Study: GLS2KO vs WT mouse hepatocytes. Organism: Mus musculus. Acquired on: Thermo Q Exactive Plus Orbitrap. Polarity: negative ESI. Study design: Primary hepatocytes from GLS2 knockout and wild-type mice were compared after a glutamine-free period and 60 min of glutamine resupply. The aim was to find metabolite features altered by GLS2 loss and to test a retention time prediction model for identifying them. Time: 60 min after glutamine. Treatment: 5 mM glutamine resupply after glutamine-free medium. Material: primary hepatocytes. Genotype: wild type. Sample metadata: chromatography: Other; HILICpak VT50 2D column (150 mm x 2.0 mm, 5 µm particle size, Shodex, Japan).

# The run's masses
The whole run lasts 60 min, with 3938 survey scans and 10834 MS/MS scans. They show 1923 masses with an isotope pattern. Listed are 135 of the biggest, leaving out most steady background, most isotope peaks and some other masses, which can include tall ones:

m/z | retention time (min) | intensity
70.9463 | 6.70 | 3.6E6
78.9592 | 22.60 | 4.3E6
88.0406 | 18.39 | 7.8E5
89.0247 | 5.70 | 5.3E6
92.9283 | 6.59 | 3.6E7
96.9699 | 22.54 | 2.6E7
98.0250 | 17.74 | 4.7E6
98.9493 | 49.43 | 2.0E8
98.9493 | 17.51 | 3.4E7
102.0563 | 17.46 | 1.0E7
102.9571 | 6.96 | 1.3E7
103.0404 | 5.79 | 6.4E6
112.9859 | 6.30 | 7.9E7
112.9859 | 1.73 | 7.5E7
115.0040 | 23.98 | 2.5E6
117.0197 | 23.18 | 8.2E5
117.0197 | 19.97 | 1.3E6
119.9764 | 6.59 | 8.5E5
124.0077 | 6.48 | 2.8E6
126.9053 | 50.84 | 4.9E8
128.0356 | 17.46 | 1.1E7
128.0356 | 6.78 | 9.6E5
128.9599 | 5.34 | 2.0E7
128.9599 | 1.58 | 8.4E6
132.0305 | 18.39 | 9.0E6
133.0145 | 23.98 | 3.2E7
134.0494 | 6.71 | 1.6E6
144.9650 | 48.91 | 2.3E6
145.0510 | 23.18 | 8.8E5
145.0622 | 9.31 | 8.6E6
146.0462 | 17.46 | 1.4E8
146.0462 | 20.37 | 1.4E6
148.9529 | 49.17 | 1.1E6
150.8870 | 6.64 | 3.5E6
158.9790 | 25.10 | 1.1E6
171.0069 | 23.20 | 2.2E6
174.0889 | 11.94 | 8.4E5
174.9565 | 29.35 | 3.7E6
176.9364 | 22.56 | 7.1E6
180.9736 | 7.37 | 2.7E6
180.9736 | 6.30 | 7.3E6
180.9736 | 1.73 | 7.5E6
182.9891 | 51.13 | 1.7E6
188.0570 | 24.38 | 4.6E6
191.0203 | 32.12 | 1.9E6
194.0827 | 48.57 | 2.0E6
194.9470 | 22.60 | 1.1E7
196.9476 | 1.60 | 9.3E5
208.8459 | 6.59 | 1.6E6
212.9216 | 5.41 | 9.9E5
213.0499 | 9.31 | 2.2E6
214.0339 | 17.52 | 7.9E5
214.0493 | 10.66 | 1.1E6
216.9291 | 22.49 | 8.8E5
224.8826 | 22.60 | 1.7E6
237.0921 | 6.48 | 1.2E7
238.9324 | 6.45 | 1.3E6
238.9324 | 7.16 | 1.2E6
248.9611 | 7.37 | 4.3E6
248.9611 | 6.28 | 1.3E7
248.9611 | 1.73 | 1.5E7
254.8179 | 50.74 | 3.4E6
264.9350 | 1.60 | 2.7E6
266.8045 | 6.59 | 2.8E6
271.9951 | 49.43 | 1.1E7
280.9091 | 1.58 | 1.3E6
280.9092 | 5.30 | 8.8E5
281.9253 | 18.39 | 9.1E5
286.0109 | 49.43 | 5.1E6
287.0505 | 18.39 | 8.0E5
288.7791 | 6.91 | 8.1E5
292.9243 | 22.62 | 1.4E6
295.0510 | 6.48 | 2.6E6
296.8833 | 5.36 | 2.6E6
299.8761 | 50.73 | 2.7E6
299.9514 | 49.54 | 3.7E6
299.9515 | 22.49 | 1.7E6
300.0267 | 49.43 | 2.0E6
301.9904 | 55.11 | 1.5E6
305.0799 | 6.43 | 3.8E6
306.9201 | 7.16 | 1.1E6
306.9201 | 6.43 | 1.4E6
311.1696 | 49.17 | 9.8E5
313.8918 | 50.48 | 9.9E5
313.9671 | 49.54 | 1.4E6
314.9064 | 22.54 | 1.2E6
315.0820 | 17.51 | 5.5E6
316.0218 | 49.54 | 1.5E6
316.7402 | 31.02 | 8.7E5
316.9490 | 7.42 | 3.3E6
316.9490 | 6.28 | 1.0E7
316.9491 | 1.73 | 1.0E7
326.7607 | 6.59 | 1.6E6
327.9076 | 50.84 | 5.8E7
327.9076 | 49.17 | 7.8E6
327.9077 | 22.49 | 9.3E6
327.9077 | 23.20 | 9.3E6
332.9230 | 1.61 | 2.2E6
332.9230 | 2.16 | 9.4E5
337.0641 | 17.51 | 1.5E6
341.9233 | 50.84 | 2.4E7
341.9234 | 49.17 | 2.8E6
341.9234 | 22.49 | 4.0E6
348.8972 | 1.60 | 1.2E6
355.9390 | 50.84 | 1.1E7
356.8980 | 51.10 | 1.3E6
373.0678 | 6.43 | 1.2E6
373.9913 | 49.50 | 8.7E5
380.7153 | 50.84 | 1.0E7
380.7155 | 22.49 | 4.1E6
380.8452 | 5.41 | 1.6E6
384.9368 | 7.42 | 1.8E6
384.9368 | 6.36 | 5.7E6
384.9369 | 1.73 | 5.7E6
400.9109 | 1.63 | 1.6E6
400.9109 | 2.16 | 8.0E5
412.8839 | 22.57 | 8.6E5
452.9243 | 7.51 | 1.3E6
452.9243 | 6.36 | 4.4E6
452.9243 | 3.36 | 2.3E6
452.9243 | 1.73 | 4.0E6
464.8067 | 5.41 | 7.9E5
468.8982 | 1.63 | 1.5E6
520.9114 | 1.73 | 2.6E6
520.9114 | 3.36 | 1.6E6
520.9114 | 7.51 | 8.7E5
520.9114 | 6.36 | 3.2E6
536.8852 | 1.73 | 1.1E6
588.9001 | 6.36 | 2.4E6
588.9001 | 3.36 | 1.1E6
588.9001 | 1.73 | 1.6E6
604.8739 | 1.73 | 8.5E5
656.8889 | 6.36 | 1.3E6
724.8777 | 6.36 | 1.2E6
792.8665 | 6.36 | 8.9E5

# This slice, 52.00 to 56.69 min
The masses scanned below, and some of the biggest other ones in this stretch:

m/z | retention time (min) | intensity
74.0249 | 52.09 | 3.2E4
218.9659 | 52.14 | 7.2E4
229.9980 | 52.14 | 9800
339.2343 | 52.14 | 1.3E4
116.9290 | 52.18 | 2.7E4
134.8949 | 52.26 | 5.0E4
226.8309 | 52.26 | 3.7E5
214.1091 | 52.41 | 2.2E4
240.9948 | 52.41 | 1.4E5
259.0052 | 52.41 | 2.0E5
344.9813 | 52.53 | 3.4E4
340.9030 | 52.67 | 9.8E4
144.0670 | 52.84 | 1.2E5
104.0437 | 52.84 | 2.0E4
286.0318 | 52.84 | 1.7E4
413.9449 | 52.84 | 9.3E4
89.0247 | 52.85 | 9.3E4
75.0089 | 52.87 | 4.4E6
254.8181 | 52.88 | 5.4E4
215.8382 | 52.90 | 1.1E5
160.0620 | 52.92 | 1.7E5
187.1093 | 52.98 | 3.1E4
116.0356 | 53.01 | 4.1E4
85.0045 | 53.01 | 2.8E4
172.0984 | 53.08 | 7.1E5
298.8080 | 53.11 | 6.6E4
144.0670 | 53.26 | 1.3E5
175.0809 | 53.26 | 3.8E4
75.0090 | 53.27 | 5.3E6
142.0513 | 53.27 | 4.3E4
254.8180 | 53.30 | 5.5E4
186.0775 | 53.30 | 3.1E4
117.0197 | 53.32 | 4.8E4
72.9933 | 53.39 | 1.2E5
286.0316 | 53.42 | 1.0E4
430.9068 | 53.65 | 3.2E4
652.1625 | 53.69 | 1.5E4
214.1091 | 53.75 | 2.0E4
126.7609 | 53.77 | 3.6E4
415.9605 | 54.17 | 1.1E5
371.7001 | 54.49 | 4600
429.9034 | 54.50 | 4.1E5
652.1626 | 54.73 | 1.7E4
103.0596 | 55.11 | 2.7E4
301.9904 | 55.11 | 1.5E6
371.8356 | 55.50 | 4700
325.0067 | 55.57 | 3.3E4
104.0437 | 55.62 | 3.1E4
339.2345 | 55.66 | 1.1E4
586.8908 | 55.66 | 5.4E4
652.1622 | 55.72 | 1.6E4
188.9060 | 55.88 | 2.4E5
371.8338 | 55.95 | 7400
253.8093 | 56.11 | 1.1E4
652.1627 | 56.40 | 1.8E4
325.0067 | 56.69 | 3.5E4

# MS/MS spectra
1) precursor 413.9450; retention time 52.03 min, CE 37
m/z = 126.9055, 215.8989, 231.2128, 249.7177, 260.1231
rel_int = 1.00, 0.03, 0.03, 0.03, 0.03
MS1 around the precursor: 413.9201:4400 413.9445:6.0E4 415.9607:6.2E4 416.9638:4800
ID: Likely inorganic or metal-containing ion. Confidence 0.65.

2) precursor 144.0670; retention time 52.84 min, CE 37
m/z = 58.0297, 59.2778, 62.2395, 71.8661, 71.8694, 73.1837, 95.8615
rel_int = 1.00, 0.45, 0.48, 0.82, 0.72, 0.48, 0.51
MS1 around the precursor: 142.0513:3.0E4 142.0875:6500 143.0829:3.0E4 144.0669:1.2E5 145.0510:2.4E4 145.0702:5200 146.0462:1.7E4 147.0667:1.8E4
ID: Composition C6H10NO3-; not identified further. This scan alone may not settle the call. Some main peaks are unassigned, so the spectrum may be mixed.

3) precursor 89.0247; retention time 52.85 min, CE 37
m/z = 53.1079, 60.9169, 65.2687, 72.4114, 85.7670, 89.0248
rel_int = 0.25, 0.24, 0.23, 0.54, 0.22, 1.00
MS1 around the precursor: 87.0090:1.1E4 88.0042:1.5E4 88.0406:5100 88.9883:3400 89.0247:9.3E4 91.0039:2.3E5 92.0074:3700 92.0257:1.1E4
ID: Composition C3H5O3-; not identified further. This scan alone may not settle the call. Some main peaks are unassigned, so the spectrum may be mixed.

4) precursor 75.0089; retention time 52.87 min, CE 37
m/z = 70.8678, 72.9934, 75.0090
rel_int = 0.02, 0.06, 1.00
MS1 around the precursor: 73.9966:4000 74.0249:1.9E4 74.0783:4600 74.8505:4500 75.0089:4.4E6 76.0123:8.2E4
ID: Composition C2H3O3-; not identified further. This scan alone may not settle the call.

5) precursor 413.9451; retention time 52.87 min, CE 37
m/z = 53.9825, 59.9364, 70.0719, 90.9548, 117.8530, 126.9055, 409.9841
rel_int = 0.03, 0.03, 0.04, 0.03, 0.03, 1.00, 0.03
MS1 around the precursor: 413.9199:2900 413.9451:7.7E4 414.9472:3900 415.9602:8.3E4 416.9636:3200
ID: Likely inorganic or metal-containing ion. Confidence 0.65.

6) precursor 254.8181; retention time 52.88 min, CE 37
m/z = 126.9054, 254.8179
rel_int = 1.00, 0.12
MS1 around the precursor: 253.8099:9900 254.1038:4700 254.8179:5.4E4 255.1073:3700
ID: Likely inorganic or metal-containing ion. Confidence 0.65.

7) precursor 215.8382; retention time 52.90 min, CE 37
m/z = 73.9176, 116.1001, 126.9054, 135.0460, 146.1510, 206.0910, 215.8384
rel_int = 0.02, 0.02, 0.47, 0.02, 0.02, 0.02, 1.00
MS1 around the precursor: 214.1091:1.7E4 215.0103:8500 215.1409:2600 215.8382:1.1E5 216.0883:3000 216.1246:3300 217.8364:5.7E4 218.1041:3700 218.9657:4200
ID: Likely inorganic or metal-containing ion. Confidence 0.65.

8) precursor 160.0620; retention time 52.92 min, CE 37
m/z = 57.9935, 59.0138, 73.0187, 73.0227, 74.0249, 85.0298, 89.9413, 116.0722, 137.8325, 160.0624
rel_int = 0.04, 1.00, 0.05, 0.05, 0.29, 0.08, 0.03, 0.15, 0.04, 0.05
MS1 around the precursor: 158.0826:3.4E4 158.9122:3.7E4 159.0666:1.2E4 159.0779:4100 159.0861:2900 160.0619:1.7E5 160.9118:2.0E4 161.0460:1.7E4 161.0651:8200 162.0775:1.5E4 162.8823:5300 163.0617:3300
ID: Fragments: 116.0722 C5H10NO2-, 85.0298 C4H5O2-, 74.0249 C2H4NO2-, 59.0138 C2H3O2-. Likely formula C6H11NO4 ([M-H]-, ion C6H10NO4-). Confidence 0.97.
Structure candidates for C6H11NO4 [M-H]-, most likely first: 4-[acetyl(hydroxy)amino]butanoic acid, CC(=O)N(O)CCCC(=O)O: 26%; not listed: 74%

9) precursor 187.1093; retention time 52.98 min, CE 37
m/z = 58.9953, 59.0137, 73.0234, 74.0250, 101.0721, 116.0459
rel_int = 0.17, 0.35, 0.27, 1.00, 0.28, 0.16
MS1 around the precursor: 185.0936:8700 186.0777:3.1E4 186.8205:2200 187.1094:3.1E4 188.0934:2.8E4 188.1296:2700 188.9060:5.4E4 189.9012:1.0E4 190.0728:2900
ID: Likely formula C8H16N2O3 ([M-H]-, ion C8H15N2O3-). Confidence 0.95. Class: Carboxylic acids and derivatives.

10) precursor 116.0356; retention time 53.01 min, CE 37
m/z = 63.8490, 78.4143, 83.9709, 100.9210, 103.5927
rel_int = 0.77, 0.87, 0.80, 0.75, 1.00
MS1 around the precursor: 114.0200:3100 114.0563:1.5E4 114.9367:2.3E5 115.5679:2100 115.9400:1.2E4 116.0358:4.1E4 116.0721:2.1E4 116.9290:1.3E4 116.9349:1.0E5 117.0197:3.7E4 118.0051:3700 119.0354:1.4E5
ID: Composition C4H6NO3-; not identified further. This scan alone may not settle the call. Some main peaks are unassigned, so the spectrum may be mixed.

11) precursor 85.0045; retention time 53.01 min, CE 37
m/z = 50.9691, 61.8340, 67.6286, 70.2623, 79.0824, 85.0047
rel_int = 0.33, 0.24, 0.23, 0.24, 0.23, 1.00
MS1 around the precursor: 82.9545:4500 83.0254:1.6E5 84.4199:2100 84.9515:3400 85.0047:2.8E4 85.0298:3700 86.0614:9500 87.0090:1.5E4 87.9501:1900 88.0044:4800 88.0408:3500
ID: Composition C2HN2O2-; not identified further. This scan alone may not settle the call. Some main peaks are unassigned, so the spectrum may be mixed.

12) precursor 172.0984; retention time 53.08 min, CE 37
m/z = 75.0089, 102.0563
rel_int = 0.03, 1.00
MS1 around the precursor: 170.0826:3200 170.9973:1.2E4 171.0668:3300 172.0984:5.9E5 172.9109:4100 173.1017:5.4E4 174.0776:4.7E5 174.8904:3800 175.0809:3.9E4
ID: Likely formula C8H15NO3 ([M-H]-, ion C8H14NO3-). Confidence 0.98.

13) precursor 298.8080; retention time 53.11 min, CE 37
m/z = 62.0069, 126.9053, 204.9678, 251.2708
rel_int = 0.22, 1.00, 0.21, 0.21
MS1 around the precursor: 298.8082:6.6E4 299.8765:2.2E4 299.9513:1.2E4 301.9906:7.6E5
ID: Likely inorganic or metal-containing ion. Confidence 0.65.

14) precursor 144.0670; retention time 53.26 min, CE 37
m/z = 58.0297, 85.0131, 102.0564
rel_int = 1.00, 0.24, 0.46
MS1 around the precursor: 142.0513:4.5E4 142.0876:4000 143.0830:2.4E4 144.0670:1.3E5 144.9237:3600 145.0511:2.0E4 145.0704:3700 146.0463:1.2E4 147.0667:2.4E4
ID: Neutral losses: C2H2O to 102.0564. [M-H]- of C6H11NO3; a weak lead is 4-acetamidobutanoate, CC(=O)NCCCC(=O)O or something close to it. Confidence 0.53.
Structure candidates for C6H11NO3 [M-H]-, most likely first: 4-acetamidobutanoate, CC(=O)NCCCC(=O)O: 43%; 2-acetamidobutanoic acid, CCC(NC(C)=O)C(=O)O: 23%; not listed: 34%

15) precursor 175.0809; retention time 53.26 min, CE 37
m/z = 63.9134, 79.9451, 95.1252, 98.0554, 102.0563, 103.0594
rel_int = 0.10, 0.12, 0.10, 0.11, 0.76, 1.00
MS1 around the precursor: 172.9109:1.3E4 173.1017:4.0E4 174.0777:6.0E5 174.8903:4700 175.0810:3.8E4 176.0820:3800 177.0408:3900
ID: Composition C7H12NO4-; not identified further. The selected precursor is its M+1 isotope peak.

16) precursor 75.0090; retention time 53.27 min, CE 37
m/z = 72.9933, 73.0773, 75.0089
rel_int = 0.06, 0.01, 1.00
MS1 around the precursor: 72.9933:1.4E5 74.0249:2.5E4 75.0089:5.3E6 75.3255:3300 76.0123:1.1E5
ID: Composition C2H3O3-; not identified further. This scan alone may not settle the call.

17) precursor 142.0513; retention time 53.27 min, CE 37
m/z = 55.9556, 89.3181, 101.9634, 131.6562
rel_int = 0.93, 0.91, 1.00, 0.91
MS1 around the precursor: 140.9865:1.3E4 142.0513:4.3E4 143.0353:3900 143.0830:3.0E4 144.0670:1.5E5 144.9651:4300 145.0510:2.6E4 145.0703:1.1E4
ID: Best ion formula, uncertain: C6H8NO3-. Another ion of the same compound would help confirm this. Some main peaks are unassigned, so the spectrum may be mixed.

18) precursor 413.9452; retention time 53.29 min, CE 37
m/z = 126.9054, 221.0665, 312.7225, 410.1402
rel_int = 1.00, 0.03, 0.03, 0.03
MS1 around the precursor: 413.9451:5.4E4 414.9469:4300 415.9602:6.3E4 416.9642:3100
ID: Likely inorganic or metal-containing ion. Confidence 0.65.

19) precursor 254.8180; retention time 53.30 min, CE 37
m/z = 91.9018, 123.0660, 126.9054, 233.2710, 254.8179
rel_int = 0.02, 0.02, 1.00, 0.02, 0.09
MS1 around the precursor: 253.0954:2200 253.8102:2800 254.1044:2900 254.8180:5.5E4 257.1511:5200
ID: Likely inorganic or metal-containing ion. Confidence 0.65.

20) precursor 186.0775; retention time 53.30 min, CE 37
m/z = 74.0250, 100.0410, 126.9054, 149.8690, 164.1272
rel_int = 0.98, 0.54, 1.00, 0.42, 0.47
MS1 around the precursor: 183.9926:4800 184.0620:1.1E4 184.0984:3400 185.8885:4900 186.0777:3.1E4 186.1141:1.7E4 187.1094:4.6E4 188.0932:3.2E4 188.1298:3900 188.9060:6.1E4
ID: Best ion formula, uncertain: C8H12NO4-.

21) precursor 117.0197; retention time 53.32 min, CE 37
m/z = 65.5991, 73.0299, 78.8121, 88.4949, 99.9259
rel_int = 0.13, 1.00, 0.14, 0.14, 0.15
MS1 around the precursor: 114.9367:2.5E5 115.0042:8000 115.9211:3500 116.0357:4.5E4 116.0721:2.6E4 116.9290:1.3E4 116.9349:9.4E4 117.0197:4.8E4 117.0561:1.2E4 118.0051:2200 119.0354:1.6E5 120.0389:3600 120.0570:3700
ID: Neutral losses: CO2 to 73.0299. Composition C4H5O4-; not identified further. Confidence 1.00. The spectrum may be mixed.

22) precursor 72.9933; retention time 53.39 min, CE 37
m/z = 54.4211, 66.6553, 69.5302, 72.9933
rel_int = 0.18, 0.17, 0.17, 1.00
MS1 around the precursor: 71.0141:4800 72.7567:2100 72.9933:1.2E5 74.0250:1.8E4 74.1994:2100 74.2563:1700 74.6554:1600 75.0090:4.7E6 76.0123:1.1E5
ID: Composition C2HO3-; not identified further. May be an in-source fragment.

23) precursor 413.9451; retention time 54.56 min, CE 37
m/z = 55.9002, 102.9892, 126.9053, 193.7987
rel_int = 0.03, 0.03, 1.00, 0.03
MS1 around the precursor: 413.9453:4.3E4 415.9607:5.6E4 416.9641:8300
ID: Likely inorganic or metal-containing ion. Confidence 0.65.

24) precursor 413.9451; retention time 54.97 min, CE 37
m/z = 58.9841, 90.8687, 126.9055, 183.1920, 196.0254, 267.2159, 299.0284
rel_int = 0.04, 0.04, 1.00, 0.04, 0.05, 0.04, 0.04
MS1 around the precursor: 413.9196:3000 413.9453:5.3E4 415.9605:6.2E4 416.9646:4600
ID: Likely inorganic or metal-containing ion. Confidence 0.65.

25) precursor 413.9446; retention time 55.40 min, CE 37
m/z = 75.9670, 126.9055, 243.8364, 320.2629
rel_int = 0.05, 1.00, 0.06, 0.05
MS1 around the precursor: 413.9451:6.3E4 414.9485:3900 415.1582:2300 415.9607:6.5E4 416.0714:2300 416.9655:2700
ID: Likely inorganic or metal-containing ion. Confidence 0.65.

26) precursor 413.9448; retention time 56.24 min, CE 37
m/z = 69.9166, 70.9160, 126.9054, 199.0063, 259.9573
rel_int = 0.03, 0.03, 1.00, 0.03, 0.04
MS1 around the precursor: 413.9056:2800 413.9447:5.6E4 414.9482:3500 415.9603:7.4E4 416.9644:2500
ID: Likely inorganic or metal-containing ion. Confidence 0.65.

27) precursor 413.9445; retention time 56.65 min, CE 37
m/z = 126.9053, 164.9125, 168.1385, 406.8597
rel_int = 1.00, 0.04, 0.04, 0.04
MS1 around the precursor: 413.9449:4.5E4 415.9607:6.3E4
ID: Likely inorganic or metal-containing ion. Confidence 0.65.

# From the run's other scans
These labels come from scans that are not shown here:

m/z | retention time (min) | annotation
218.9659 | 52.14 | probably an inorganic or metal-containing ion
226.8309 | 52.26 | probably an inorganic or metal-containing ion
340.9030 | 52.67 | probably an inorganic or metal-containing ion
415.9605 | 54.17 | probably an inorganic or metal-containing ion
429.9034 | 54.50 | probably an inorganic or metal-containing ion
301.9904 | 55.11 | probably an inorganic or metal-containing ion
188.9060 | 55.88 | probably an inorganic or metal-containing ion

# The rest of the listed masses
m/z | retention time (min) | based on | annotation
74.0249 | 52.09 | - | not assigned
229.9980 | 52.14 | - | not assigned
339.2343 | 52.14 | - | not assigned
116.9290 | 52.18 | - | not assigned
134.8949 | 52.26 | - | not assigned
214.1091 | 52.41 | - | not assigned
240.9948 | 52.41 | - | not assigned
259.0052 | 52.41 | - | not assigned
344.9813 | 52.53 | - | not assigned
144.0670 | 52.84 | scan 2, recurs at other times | probably C6H10NO3- (the spectrum may be mixed) (perhaps background, or a peak's tail)
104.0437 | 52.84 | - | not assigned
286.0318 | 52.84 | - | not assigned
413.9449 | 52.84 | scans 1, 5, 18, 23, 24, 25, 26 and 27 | probably an inorganic or metal-containing ion
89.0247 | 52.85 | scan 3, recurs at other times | probably C3H5O3- (the spectrum may be mixed) (perhaps background, or a peak's tail)
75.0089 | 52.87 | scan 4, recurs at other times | probably C2H3O3- (perhaps background, or a peak's tail)
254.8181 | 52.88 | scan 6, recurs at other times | probably an inorganic or metal-containing ion (perhaps background, or a peak's tail)
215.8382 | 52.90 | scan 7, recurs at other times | probably an inorganic or metal-containing ion (perhaps background, or a peak's tail)
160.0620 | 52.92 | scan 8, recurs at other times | probably C6H11NO4 [M-H]- (perhaps background, or a peak's tail)
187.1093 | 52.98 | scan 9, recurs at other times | probably C8H16N2O3 [M-H]- (perhaps background, or a peak's tail)
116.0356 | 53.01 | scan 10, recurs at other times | probably C4H6NO3- (the spectrum may be mixed) (perhaps background, or a peak's tail)
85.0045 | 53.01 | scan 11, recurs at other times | probably C2HN2O2- (the spectrum may be mixed) (perhaps background, or a peak's tail)
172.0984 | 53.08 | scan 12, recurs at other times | probably C8H15NO3 [M-H]- (perhaps background, or a peak's tail)
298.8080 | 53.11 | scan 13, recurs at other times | probably an inorganic or metal-containing ion (perhaps background, or a peak's tail)
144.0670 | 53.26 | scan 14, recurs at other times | tentatively 4-acetamidobutanoate or an isomer, C6H11NO3 [M-H]- (perhaps background, or a peak's tail)
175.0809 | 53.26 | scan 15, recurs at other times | perhaps an isotope peak of C7H12NO4- (perhaps background, or a peak's tail)
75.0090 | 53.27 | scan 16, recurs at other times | probably C2H3O3- (perhaps background, or a peak's tail)
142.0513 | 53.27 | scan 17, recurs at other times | tentatively C6H8NO3- (the spectrum may be mixed) (perhaps background, or a peak's tail)
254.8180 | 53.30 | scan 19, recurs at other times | probably an inorganic or metal-containing ion (perhaps background, or a peak's tail)
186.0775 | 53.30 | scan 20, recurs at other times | tentatively C8H12NO4- (perhaps background, or a peak's tail)
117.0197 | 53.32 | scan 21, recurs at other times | C4H5O4- (the spectrum may be mixed) (perhaps background, or a peak's tail)
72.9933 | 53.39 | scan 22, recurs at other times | probably C2HO3- (perhaps background, or a peak's tail)
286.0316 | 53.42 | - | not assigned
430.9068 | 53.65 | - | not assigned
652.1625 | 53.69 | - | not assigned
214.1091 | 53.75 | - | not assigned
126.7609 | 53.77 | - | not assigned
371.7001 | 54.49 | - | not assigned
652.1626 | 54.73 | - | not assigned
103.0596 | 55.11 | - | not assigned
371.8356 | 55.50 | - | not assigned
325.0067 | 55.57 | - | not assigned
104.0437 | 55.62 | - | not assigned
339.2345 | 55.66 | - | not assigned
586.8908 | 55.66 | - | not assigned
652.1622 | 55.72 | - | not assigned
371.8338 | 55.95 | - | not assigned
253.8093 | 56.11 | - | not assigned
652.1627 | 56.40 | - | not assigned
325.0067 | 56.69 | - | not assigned